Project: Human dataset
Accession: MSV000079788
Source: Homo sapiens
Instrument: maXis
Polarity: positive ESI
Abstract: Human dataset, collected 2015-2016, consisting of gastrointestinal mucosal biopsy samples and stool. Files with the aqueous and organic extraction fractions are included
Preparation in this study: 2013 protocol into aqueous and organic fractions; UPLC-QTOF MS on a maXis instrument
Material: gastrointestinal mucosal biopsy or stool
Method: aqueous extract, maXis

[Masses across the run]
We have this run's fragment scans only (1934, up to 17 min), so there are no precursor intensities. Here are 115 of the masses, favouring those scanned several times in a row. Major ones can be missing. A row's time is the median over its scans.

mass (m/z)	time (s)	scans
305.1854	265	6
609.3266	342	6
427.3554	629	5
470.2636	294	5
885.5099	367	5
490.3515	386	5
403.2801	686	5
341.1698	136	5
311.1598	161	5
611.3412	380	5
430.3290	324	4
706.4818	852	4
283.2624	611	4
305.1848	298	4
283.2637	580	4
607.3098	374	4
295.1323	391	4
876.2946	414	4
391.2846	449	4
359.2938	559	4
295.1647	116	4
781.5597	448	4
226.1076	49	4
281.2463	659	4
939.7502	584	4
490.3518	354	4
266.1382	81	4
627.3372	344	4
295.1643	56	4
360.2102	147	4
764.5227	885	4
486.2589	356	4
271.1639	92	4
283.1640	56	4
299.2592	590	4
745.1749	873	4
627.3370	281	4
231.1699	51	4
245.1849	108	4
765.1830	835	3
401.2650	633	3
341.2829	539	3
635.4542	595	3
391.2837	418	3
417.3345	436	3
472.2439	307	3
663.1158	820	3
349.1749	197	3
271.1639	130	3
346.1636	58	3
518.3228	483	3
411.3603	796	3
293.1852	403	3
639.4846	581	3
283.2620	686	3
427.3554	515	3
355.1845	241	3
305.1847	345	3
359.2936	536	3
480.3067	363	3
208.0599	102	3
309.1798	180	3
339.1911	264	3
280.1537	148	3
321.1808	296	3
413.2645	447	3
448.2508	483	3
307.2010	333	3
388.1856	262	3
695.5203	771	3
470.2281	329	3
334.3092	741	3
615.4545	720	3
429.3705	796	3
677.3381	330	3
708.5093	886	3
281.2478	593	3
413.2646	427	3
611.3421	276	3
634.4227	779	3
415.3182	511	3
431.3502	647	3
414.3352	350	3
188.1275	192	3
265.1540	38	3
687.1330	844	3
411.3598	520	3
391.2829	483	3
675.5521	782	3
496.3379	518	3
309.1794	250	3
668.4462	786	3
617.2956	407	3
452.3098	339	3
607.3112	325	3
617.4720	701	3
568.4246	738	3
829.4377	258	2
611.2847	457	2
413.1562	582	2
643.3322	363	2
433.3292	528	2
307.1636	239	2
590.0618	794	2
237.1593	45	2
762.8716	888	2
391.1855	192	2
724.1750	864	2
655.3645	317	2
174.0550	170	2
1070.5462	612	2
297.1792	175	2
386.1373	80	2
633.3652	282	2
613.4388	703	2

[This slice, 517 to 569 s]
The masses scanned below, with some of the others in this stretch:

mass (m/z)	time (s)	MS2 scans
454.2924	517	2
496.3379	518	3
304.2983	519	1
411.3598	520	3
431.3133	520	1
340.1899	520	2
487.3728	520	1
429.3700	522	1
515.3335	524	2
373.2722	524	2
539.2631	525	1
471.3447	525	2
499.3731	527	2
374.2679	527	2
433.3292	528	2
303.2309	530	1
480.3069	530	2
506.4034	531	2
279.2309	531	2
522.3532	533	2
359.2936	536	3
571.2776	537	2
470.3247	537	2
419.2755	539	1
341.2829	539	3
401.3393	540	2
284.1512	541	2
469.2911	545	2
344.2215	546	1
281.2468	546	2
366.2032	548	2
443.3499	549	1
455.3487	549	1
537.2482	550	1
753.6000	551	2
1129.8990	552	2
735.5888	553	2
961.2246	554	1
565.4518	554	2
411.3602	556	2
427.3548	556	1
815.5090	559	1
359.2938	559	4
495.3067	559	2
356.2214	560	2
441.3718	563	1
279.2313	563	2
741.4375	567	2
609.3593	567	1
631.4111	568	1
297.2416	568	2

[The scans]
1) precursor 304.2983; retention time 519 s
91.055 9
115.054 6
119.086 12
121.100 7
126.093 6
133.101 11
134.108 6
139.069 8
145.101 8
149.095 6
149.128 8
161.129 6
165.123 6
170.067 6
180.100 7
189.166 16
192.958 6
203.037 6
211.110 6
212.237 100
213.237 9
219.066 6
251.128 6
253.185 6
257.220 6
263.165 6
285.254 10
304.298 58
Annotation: The ion is C21H38N+. Confidence 0.99. Class: Benzene and substituted derivatives.
Annotated peaks: 91.055 = C7H7+ | 119.086 = C9H11+ | 133.101 = C10H13+ | 145.101 = C11H13+ | 212.237 = C14H30N+ loss of C7H8 | 304.298 = precursor

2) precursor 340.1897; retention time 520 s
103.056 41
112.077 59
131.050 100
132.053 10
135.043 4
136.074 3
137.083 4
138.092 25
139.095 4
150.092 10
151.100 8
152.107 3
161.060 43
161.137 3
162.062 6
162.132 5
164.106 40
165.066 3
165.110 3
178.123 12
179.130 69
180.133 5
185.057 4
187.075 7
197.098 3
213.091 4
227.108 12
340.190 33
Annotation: The ion is C21H26NO3+. Confidence 0.99.
Annotated peaks: 112.077 = C6H10NO+ | 131.050 = C9H7O+ | 135.043 = C8H7O2+ | 138.092 = C8H12NO+ | 150.092 = C9H12NO+ | 161.060 = C10H9O2+ | 164.106 = C10H14NO+ | 178.123 = C11H16NO+ | 179.130 = C11H17NO+• | 187.075 = C12H11O2+ | 340.190 = precursor

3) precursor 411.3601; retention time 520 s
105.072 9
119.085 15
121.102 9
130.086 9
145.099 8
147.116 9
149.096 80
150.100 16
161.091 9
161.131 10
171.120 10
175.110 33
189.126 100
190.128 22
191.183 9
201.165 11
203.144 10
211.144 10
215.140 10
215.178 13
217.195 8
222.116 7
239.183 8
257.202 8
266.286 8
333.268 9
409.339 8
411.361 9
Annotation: Best ion formula, uncertain: C29H47O+. A better scan would help confirm this.

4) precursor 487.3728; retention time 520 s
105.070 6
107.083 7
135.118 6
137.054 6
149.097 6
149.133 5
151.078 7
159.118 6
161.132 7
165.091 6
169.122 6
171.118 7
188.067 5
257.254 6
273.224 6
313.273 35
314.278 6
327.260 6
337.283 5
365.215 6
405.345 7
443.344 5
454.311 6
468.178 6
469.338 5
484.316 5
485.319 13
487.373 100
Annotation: By mass alone: 161.132 C12H17+, 149.133 C11H17+, 105.070 C8H9+.

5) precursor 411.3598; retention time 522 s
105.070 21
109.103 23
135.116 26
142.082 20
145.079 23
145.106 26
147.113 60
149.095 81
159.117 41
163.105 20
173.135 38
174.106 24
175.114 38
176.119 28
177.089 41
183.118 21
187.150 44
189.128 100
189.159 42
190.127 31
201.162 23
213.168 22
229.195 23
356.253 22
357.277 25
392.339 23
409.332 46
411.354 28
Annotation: Best ion formula, uncertain: C29H47O+. A better scan would help confirm this. Some main peaks are unassigned, so the spectrum may be mixed.

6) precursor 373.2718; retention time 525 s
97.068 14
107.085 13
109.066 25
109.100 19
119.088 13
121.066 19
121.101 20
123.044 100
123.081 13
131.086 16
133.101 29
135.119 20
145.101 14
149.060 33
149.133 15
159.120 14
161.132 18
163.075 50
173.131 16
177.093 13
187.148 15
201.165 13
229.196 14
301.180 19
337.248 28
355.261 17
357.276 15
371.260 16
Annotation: The ion is C24H37O3+. Confidence 0.95.
Annotated peaks: 107.085 = C8H11+ | 121.066 = C8H9O+ | 121.101 = C9H13+ | 123.044 = C7H7O2+ | 131.086 = C10H11+ | 133.101 = C10H13+ | 145.101 = C11H13+ | 149.060 = C9H9O2+ | 149.133 = C11H17+ | 161.132 = C12H17+ | 163.075 = C10H11O2+ | 187.148 = C14H19+ | 229.196 = C17H25+ | 301.180 = C19H25O3+ loss of C5H12 | 355.261 = C24H35O2+ loss of H2O

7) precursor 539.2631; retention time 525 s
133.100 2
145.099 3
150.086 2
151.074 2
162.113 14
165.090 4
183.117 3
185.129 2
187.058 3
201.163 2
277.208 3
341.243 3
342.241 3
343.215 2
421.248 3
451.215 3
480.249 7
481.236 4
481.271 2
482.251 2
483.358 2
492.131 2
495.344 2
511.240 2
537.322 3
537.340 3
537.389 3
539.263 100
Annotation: By mass alone: 162.113 C7H16NO3+.

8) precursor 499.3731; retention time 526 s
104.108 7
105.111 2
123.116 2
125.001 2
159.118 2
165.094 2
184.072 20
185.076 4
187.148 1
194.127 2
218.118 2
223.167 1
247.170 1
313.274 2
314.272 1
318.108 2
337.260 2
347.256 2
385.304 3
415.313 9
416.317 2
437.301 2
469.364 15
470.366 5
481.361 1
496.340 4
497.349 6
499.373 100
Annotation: Precursor loses CH2O to 469.364.

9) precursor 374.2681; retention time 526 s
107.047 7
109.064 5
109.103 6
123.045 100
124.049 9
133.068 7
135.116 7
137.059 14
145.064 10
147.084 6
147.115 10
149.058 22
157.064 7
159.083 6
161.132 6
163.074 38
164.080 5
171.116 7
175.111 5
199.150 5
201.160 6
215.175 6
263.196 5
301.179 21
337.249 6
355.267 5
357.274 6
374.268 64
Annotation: The ion is C23H36NO3+. A better scan would help confirm this. Confidence 0.90.
Annotated peaks: 109.064 = C7H9O+ | 123.045 = C7H7O2+ | 135.116 = C10H15+ | 137.059 = C8H9O2+ | 145.064 = C10H9O+ | 157.064 = C11H9O+ | 161.132 = C12H17+ | 163.074 = C10H11O2+ | 171.116 = C13H15+ | 175.111 = C12H15O+ | 301.179 = C19H25O3+ loss of C4H11N | 374.268 = precursor

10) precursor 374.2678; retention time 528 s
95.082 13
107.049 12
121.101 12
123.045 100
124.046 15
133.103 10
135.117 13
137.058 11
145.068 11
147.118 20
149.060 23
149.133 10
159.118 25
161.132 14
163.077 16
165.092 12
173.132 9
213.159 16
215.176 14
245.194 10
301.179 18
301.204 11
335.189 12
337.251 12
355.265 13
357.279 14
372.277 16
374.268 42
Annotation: The ion is C23H36NO3+. Confidence 0.91.
Annotated peaks: 107.049 = C7H7O+ | 121.101 = C9H13+ | 123.045 = C7H7O2+ | 135.117 = C10H15+ | 149.060 = C9H9O2+ | 149.133 = C11H17+ | 159.118 = C12H15+ | 161.132 = C12H17+ | 173.132 = C13H17+ | 301.179 = C19H25O3+ loss of C4H11N | 301.204 = C19H27NO2+• | 374.268 = precursor

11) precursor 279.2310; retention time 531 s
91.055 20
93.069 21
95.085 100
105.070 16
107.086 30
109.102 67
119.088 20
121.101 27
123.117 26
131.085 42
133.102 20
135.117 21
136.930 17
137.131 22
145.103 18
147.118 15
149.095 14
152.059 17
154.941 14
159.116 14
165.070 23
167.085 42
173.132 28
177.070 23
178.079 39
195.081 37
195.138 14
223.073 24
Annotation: The ion is C18H31O2+. A better scan would help confirm this.

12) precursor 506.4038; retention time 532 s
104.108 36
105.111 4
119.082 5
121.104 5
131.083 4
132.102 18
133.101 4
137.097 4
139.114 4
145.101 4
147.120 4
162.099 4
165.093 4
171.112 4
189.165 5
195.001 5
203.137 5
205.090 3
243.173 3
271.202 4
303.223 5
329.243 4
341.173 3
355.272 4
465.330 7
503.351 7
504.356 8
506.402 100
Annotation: By mass alone: 145.101 C11H13+, 133.101 C10H13+, 132.102 C6H14NO2+, 104.108 C5H14NO+.

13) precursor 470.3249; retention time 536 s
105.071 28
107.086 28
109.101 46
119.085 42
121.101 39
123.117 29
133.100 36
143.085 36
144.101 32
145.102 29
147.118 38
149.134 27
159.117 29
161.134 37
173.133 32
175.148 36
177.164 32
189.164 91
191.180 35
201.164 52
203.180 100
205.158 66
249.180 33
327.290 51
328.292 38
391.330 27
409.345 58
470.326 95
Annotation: By mass alone: 173.133 C13H17+, 159.117 C12H15+, 145.102 C11H13+, 123.117 C9H15+, 121.101 C9H13+, 109.101 C8H13+, 107.086 C8H11+.

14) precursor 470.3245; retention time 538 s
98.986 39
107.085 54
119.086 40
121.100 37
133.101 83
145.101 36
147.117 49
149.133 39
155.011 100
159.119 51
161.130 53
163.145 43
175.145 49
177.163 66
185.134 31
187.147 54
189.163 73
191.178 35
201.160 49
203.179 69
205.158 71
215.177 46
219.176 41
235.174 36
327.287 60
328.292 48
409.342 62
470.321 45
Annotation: Best ion formula, uncertain: C29H44NO4+.

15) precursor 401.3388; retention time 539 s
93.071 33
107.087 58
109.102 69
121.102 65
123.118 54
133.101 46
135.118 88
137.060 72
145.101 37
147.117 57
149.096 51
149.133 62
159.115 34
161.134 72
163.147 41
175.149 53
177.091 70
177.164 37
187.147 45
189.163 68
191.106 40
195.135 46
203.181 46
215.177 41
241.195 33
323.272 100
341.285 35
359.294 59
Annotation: Best ion formula, uncertain: C27H45O2+. Confidence 0.52.
Annotated peaks: 109.102 = C8H13+ | 121.102 = C9H13+ | 133.101 = C10H13+ | 137.060 = C8H9O2+ | 145.101 = C11H13+ | 147.117 = C11H15+ | 149.096 = C10H13O+ | 149.133 = C11H17+ | 163.147 = C12H19+ | 175.149 = C13H19+ | 177.091 = C11H13O2+ | 177.164 = C13H21+ | 187.147 = C14H19+ | 191.106 = C12H15O2+ | 241.195 = C18H25+ | 323.272 = C24H35+ | 341.285 = C24H37O+ loss of C3H8O | 359.294 = C24H39O2+ loss of C3H6
Possible structures for C27H46O3 [M+H-H2O]+ (probability): CC(C)OC(=O)CCC(C)C1CCC2C3CCC4CC(O)CCC4(C)C3CCC12C: 0.23 | CCCOC(=O)CCC(C)C1CCC2C3CCC4CC(O)CCC4(C)C3CCC12C: 0.06 | CCCOC1CCC2(C)C(CCC3C2CCC2(C)C(C(C)CCC(=O)O)CCC32)C1: 0.03 | other: 0.68

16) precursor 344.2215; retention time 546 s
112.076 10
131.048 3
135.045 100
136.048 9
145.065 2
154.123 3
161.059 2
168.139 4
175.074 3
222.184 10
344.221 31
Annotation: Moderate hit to Piperolein B, O=C(CCCCCCC=Cc1ccc2c(c1)OCO2)N1CCCCC1; C21H29NO3 as [M+H]+. The formula is firmer than the structure.
Annotated peaks: 112.076 = C6H10NO+ | 135.045 = C8H7O2+ | 145.065 = C10H9O+ | 154.123 = C9H16NO+ | 222.184 = C14H24NO+ | 344.221 = precursor

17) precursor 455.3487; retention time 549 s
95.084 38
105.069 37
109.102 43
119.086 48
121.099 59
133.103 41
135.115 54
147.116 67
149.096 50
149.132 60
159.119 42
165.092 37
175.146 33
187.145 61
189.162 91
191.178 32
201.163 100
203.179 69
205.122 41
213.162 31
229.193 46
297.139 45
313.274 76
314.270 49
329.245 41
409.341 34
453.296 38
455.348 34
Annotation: The ion is C30H47O3+. A better scan would help confirm this.

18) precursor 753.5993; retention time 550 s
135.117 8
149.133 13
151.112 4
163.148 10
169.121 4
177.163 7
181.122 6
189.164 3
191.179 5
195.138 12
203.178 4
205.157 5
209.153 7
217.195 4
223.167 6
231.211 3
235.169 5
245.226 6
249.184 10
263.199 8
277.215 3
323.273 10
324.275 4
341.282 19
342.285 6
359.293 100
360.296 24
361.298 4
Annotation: The ion is C48H81O6+. Confidence 1.00.
Annotated peaks: 135.117 = C10H15+ | 149.133 = C11H17+ | 163.148 = C12H19+ | 169.121 = C10H17O2+ | 177.163 = C13H21+ | 181.122 = C11H17O2+ | 191.179 = C14H23+ | 195.138 = C12H19O2+ | 209.153 = C13H21O2+ | 217.195 = C16H25+ | 235.169 = C15H23O2+ | 245.226 = C18H29+ | 249.184 = C16H25O2+ | 263.199 = C17H27O2+ | 323.273 = C24H35+ | 359.293 = C24H39O2+

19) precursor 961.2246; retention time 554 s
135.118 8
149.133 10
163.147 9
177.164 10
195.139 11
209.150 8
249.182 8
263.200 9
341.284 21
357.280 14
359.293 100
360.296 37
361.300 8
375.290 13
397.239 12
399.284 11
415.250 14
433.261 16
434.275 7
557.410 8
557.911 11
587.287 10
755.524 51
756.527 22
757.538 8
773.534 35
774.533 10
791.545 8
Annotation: By mass alone: 163.147 C12H19+, 149.133 C11H17+.

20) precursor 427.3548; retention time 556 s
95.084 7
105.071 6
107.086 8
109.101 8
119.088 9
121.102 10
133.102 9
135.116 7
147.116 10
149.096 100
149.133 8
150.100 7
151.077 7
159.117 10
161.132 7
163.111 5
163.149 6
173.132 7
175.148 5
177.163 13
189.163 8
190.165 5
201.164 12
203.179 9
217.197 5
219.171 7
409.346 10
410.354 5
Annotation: The ion is C29H47O2+. Confidence 0.95.
Annotated peaks: 105.071 = C8H9+ | 107.086 = C8H11+ | 109.101 = C8H13+ | 121.102 = C9H13+ | 147.116 = C11H15+ | 149.096 = C10H13O+ | 149.133 = C11H17+ | 159.117 = C12H15+ | 161.132 = C12H17+ | 163.111 = C11H15O+ | 163.149 = C12H19+ | 173.132 = C13H17+ | 175.148 = C13H19+ | 201.164 = C15H21+ | 203.179 = C15H23+ | 409.346 = C29H45O+ loss of H2O
Possible structures for C29H46O2 [M+H]+ (probability): Cholesta-3,5-dien-3-ol acetate, CC(=O)OC1=CC2=CCC3C(CCC4(C)C(C(C)CCCC(C)C)CCC34)C2(C)CC1: 0.19 | CC1(C)CCC2(O)CCC3(C)C(=CCC4C5(C)CCC(=O)C(C)(C)C5CCC43C)C2C1: 0.05 | other: 0.76

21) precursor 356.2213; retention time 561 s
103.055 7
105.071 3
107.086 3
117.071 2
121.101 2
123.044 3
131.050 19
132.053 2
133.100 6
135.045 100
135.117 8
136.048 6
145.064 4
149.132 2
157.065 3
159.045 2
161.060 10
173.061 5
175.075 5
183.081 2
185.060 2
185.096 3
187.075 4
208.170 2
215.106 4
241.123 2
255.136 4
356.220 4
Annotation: The ion is C22H30NO3+. Confidence 1.00.
Annotated peaks: 103.055 = C8H7+ | 131.050 = C9H7O+ | 133.100 = C10H13+ | 135.045 = C8H7O2+ | 135.117 = C10H15+ | 145.064 = C10H9O+ | 161.060 = C10H9O2+ | 173.061 = C11H9O2+ | 175.075 = C11H11O2+ | 356.220 = precursor

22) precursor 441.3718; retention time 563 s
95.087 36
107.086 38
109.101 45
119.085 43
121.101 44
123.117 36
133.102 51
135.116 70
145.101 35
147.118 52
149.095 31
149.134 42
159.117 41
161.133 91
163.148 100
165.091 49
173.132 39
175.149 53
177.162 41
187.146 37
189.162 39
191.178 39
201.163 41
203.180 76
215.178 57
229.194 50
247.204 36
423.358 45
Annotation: The ion is C30H49O2+. Confidence 1.00. Class: Prenol lipids.
Annotated peaks: 107.086 = C8H11+ | 109.101 = C8H13+ | 119.085 = C9H11+ | 121.101 = C9H13+ | 123.117 = C9H15+ | 133.102 = C10H13+ | 135.116 = C10H15+ | 145.101 = C11H13+ | 149.095 = C10H13O+ | 159.117 = C12H15+ | 161.133 = C12H17+ | 163.148 = C12H19+ | 165.091 = C10H13O2+ | 173.132 = C13H17+ | 175.149 = C13H19+ | 201.163 = C15H21+ | 203.180 = C15H23+ | 215.178 = C16H23+

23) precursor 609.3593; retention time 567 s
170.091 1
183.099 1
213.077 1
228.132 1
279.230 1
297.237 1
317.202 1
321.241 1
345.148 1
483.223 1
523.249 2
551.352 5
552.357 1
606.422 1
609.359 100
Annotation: The ion is C31H54NaO10+. This ion alone may not settle the call.

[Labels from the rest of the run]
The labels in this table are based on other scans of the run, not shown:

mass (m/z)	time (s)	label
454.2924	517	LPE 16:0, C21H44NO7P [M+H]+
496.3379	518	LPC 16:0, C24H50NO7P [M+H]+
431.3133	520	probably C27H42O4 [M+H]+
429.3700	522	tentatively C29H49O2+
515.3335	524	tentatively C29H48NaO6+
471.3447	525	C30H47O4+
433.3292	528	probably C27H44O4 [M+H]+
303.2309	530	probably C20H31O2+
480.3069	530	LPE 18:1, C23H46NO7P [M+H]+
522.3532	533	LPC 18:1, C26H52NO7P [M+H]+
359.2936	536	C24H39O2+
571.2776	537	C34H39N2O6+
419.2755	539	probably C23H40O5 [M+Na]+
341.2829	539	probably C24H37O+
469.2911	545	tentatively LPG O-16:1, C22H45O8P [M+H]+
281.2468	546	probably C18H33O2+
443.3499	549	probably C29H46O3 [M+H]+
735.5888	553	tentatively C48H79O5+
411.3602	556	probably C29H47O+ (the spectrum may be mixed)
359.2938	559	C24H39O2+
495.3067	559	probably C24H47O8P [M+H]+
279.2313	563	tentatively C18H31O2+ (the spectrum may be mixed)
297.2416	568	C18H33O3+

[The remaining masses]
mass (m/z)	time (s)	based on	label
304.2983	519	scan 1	C21H38N+
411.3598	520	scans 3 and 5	tentatively C29H47O+
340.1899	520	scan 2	C21H26NO3+
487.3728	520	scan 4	unlabelled
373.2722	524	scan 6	C24H37O3+
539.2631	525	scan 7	unlabelled
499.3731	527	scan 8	unlabelled
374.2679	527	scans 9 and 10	probably C23H36NO3+
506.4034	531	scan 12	unlabelled
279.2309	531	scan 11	probably C18H31O2+
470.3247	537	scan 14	tentatively C29H44NO4+
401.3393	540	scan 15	tentatively C27H45O2+
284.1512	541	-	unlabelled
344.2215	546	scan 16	tentatively Piperolein B or an isomer, C21H29NO3 [M+H]+
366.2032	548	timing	probably [M+Na]+ of the molecule that gives 344.2215 (tentatively Piperolein B or an isomer)
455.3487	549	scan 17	probably C30H47O3+
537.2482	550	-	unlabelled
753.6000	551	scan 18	C48H81O6+
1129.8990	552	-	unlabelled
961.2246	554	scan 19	unlabelled
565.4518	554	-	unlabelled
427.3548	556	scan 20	C29H47O2+
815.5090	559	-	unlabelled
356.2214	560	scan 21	C22H30NO3+
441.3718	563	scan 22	C30H49O2+
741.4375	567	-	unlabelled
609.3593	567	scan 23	probably C31H54NaO10+
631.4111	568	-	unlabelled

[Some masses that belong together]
- At 546 s, 2 masses probably come from one molecule, tentatively Piperolein B or an isomer (C21H29NO3): 344.2215 [M+H]+ and 366.2032 [M+Na]+.